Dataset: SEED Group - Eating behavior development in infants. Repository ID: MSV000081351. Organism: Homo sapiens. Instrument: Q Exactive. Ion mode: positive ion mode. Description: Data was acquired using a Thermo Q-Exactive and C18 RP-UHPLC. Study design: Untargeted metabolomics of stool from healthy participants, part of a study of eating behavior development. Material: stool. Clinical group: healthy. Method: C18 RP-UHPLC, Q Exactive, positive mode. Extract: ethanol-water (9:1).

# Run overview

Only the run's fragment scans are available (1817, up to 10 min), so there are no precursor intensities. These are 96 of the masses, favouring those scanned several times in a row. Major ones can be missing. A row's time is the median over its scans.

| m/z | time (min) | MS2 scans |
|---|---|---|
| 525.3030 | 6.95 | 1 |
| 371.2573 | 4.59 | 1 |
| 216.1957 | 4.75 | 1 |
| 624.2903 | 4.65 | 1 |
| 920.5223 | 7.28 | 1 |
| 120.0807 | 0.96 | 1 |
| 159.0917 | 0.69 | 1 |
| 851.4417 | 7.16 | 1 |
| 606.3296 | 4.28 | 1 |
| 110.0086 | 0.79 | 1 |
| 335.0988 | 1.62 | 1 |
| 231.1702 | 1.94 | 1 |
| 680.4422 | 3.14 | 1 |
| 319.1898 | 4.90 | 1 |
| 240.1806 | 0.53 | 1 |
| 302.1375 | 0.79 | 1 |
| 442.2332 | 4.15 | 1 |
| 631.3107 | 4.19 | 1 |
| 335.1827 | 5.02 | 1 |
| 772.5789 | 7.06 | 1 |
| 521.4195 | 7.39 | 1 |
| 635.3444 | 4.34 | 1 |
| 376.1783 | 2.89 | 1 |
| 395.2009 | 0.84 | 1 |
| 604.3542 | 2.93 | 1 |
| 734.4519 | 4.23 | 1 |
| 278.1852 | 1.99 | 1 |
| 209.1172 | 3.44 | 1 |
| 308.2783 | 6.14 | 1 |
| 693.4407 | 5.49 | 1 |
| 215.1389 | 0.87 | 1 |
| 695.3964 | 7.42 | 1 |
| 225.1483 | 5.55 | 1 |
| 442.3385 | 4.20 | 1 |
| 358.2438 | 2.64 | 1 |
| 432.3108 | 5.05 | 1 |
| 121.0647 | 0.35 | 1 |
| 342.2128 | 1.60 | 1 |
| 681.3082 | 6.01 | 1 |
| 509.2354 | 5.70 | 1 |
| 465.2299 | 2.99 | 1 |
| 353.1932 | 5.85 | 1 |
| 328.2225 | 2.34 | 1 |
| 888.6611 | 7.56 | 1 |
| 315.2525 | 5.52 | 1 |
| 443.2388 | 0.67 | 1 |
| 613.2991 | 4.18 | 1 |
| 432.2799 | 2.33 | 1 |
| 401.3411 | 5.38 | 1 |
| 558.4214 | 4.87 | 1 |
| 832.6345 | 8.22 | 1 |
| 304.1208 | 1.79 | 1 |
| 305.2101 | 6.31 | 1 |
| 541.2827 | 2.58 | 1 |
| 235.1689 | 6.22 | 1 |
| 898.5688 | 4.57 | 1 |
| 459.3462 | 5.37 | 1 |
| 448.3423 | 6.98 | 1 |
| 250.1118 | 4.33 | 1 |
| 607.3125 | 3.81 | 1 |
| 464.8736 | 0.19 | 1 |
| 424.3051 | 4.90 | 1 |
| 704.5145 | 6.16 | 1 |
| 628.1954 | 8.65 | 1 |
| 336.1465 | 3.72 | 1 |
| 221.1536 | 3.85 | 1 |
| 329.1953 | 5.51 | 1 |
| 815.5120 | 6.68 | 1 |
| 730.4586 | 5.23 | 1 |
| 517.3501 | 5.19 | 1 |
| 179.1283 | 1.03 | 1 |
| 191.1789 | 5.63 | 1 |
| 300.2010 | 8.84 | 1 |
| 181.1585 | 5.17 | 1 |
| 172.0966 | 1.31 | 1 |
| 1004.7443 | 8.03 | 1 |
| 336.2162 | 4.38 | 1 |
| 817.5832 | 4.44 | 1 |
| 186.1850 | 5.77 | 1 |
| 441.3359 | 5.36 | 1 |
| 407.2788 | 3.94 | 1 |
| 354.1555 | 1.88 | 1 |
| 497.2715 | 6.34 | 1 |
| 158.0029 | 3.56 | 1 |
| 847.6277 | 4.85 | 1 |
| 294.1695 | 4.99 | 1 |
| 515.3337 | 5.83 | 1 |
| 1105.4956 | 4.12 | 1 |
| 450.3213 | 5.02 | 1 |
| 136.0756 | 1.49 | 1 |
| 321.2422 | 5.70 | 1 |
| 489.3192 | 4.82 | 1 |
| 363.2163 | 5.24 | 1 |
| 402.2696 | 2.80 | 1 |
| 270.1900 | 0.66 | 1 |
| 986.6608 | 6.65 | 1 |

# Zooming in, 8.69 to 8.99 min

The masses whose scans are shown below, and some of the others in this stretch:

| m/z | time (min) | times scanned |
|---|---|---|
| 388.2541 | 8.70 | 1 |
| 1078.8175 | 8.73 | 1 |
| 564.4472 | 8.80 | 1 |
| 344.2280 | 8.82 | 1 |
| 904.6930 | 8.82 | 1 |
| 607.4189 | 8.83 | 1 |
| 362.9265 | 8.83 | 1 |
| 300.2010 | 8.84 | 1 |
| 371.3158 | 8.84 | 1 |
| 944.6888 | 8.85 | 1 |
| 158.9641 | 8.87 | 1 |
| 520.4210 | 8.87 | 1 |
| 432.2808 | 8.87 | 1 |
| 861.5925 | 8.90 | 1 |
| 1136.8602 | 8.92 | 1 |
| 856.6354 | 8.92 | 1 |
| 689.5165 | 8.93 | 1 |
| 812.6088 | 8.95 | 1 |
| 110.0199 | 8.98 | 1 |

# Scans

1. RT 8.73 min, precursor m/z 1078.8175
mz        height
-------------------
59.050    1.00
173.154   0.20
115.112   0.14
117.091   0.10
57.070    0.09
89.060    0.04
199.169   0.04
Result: By mass alone: 173.154 C10H21O2+, 117.091 C6H13O2+, 115.112 C7H15O+, 59.050 C3H7O+, 57.070 C4H9+.

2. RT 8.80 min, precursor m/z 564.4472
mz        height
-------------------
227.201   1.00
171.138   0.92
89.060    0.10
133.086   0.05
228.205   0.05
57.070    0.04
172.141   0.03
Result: Likely CCCCCCCCCCCC(=O)OCCOCCOCCOCCOCCOC(=O)CCCCCCC or a close isomer (C30H58O8, [M+NH4]+). (p = 0.71). Class: Glycerolipids.
Fragment ions: 227.201 = C14H27O2+; 171.138 = C10H19O2+

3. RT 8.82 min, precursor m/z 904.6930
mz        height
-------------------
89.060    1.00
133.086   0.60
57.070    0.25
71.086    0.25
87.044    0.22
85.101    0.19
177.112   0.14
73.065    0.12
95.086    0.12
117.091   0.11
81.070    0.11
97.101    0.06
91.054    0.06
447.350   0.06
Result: Tentatively CCCCCCCCCCCCCCCCCCOCCOCCOCCOCCOCCOCCOCCOCCOCCOCCOCCOCCOCCOCCO or a related isomer (C46H94O15, [M+NH4]+). (p = 0.64).
Fragment ions: 177.112 = C8H17O4+; 133.086 = C6H13O3+; 117.091 = C6H13O2+; 97.101 = C7H13+; 95.086 = C7H11+; 91.054 = C7H7+; 89.060 = C4H9O2+; 87.044 = C4H7O2+; 85.101 = C6H13+; 81.070 = C6H9+; 73.065 = C4H9O+; 71.086 = C5H11+; 57.070 = C4H9+

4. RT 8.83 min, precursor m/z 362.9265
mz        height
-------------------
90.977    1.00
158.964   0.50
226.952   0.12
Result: Likely salt cluster ion. (p = 0.94)

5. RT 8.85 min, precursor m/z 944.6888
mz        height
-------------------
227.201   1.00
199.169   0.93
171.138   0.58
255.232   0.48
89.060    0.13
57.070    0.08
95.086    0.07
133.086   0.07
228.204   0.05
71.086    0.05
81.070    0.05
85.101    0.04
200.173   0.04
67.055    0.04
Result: C48H98NO16+; most likely C48H94O16 as [M+NH4]+. No structure assigned. (p = 0.88).
Fragment ions: 255.232 = C16H31O2+; 227.201 = C14H27O2+; 199.169 = C12H23O2+; 171.138 = C10H19O2+; 133.086 = C6H13O3+; 95.086 = C7H11+; 89.060 = C4H9O2+; 85.101 = C6H13+; 81.070 = C6H9+; 71.086 = C5H11+; 67.055 = C5H7+; 57.070 = C4H9+
Ranked candidates for C48H94O16 [M+NH4]+: CCCCCCCCCCCCCC(=O)OCCOCCOCCOCCOCCOCCOCCOCCOCCOCCOCCOCCOCCOC(=O)CCCCCCC (in silico), p=0.11; CCCCCCCCCCCC(=O)OCCOCCOCCOCCOCCOCCOCCOCCOCCOCCOCCOCCOCCOC(=O)CCCCCCCCC (in silico), p=0.10; other, p=0.79

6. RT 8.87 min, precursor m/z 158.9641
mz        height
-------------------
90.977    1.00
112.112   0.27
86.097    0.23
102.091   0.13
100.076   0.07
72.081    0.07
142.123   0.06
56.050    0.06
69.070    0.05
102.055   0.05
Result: Unknown.

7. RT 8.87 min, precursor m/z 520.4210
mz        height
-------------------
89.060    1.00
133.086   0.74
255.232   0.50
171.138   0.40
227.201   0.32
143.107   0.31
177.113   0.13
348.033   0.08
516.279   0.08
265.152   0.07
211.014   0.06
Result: Tentatively CCCCCCCCCCCC(=O)OCCOCCOCCOCCOC(=O)CCCCCCC or a related isomer (C28H54O7, [M+NH4]+). A better scan would help confirm this. (p = 0.51).
Fragment ions: 255.232 = C16H31O2+; 227.201 = C14H27O2+; 171.138 = C10H19O2+; 143.107 = C8H15O2+
Ranked candidates for C28H54O7 [M+NH4]+: CCCCCCCCCCCC(=O)OCCOCCOCCOCCOC(=O)CCCCCCC, p=0.28; CCCCCCCCCCCC(=O)OCCOCCOCCOCCOC(=O)C(CC)CCCC, p=0.20; other, p=0.52

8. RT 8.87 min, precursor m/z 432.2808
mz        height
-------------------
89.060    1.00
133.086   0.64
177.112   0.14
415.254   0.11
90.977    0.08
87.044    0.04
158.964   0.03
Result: [M+NH4]+ of C18H38O10, probably Nonaethylene glycol, OCCOCCOCCOCCOCCOCCOCCOCCOCCO. (p = 0.87).
Fragment ions: 415.254 = C18H39O10+ (loss of NH3); 177.112 = C8H17O4+ (piece *CCOCCOCCOCCO); 133.086 = C6H13O3+ (piece *CCOCCOCCO); 89.060 = C4H9O2+ (piece *CCOCCO); 87.044 = C4H7O2+
Ranked candidates for C18H38O10 [M+NH4]+: Nonaethylene glycol, OCCOCCOCCOCCOCCOCCOCCOCCOCCO, p=0.87; other, p=0.13

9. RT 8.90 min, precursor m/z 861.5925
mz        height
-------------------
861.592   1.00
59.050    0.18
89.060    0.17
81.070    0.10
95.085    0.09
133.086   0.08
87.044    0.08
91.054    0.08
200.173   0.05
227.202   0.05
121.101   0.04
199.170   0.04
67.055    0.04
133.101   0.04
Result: C44H86NaO14+; most likely C44H86O14 as [M+Na]+. No structure assigned. (p = 0.70).
Fragment ions: 861.592 = C44H86NaO14+ precursor; 227.202 = C14H27O2+; 199.170 = C12H23O2+; 133.101 = C10H13+; 133.086 = C6H13O3+; 95.085 = C7H11+; 91.054 = C7H7+; 89.060 = C4H9O2+; 87.044 = C4H7O2+; 81.070 = C6H9+; 67.055 = C5H7+; 59.050 = C3H7O+
Ranked candidates for C44H86O14 [M+Na]+: CCCCCCCCCCCC(=O)OCCOCCOCCOCCOCCOCCOCCOCCOCCOCCOCCOC(=O)CCCCCCCCC, p=0.38; other, p=0.62

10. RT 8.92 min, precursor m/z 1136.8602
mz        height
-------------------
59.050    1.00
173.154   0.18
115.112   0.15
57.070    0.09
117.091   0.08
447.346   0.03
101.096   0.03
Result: By mass alone: 173.154 C10H21O2+, 117.091 C6H13O2+, 115.112 C7H15O+, 59.050 C3H7O+, 57.070 C4H9+.

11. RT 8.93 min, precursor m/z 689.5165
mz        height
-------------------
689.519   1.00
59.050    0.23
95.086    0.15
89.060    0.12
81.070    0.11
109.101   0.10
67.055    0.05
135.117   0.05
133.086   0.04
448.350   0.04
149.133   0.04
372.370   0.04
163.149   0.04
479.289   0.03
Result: Tentatively CCCCCCCCCCCCOCC(C)OCC(C)OCC(C)OCC(C)OCC(C)OCC(C)OCCOCCOCCO or a related isomer (C36H74O10, [M+Na]+). (p = 0.52). Class: Organooxygen compounds. Another ion of the same compound would help confirm this.
Fragment ions: 689.519 = C36H74NaO10+ precursor; 163.149 = C12H19+; 149.133 = C11H17+; 135.117 = C10H15+; 109.101 = C8H13+; 95.086 = C7H11+; 81.070 = C6H9+; 67.055 = C5H7+; 59.050 = C3H7O+

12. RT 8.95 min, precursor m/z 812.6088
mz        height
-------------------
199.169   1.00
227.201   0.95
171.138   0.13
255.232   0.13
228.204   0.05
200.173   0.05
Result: Likely CCCCCCCCCCCC(=O)OCCOCCOCCOCCOCCOCCOCCOCCOCCOCCOC(=O)CCCCCCCCC or a close isomer (C42H82O13, [M+NH4]+). (p = 0.76). Class: Glycerolipids.
Fragment ions: 255.232 = C16H31O2+; 227.201 = C14H27O2+; 199.169 = C12H23O2+; 171.138 = C10H19O2+

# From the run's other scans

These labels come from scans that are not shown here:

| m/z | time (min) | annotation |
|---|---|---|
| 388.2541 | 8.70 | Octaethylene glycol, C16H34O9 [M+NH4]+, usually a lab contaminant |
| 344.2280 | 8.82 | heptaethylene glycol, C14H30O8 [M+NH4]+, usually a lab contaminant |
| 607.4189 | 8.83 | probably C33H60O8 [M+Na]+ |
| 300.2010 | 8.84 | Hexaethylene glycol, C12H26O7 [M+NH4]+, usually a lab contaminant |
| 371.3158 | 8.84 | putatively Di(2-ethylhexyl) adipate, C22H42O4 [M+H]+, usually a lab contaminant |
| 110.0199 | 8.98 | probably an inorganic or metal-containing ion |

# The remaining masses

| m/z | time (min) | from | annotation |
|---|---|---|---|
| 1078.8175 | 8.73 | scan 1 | unknown |
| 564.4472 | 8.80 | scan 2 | likely CCCCCCCCCCCC(=O)OCCOCCOCCOCCOCCOC(=O)CCCCCCC or an isomer, C30H58O8 [M+NH4]+, usually a lab contaminant |
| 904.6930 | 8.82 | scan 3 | tentatively CCCCCCCCCCCCCCCCCCOCCOCCOCCOCCOCCOCCOCCOCCOCCOCCOCCOCCOCCOCCO or an isomer, C46H94O15 [M+NH4]+, usually a lab contaminant |
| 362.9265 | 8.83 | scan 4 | probably a salt cluster ion |
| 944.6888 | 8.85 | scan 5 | probably C48H94O16 [M+NH4]+ |
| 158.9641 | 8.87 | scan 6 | unknown |
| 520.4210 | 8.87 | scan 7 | tentatively CCCCCCCCCCCC(=O)OCCOCCOCCOCCOC(=O)CCCCCCC or an isomer, C28H54O7 [M+NH4]+, usually a lab contaminant |
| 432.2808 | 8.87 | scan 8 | likely Nonaethylene glycol, C18H38O10 [M+NH4]+, usually a lab contaminant |
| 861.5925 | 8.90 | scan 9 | probably C44H86O14 [M+Na]+ |
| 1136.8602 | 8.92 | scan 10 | unknown |
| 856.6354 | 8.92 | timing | probably [M+NH4]+ of the molecule that gives 861.5925 (C44H86O14) |
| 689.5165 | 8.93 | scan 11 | tentatively CCCCCCCCCCCCOCC(C)OCC(C)OCC(C)OCC(C)OCC(C)OCC(C)OCCOCCOCCO or an isomer, C36H74O10 [M+Na]+, usually a lab contaminant |
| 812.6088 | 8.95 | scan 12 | likely CCCCCCCCCCCC(=O)OCCOCCOCCOCCOCCOCCOCCOCCOCCOCCOC(=O)CCCCCCCCC or an isomer, C42H82O13 [M+NH4]+, usually a lab contaminant |

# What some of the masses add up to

- At 8.90 min, 2 masses probably come from one molecule, C44H86O14: 861.5925 [M+Na]+ and 856.6354 [M+NH4]+.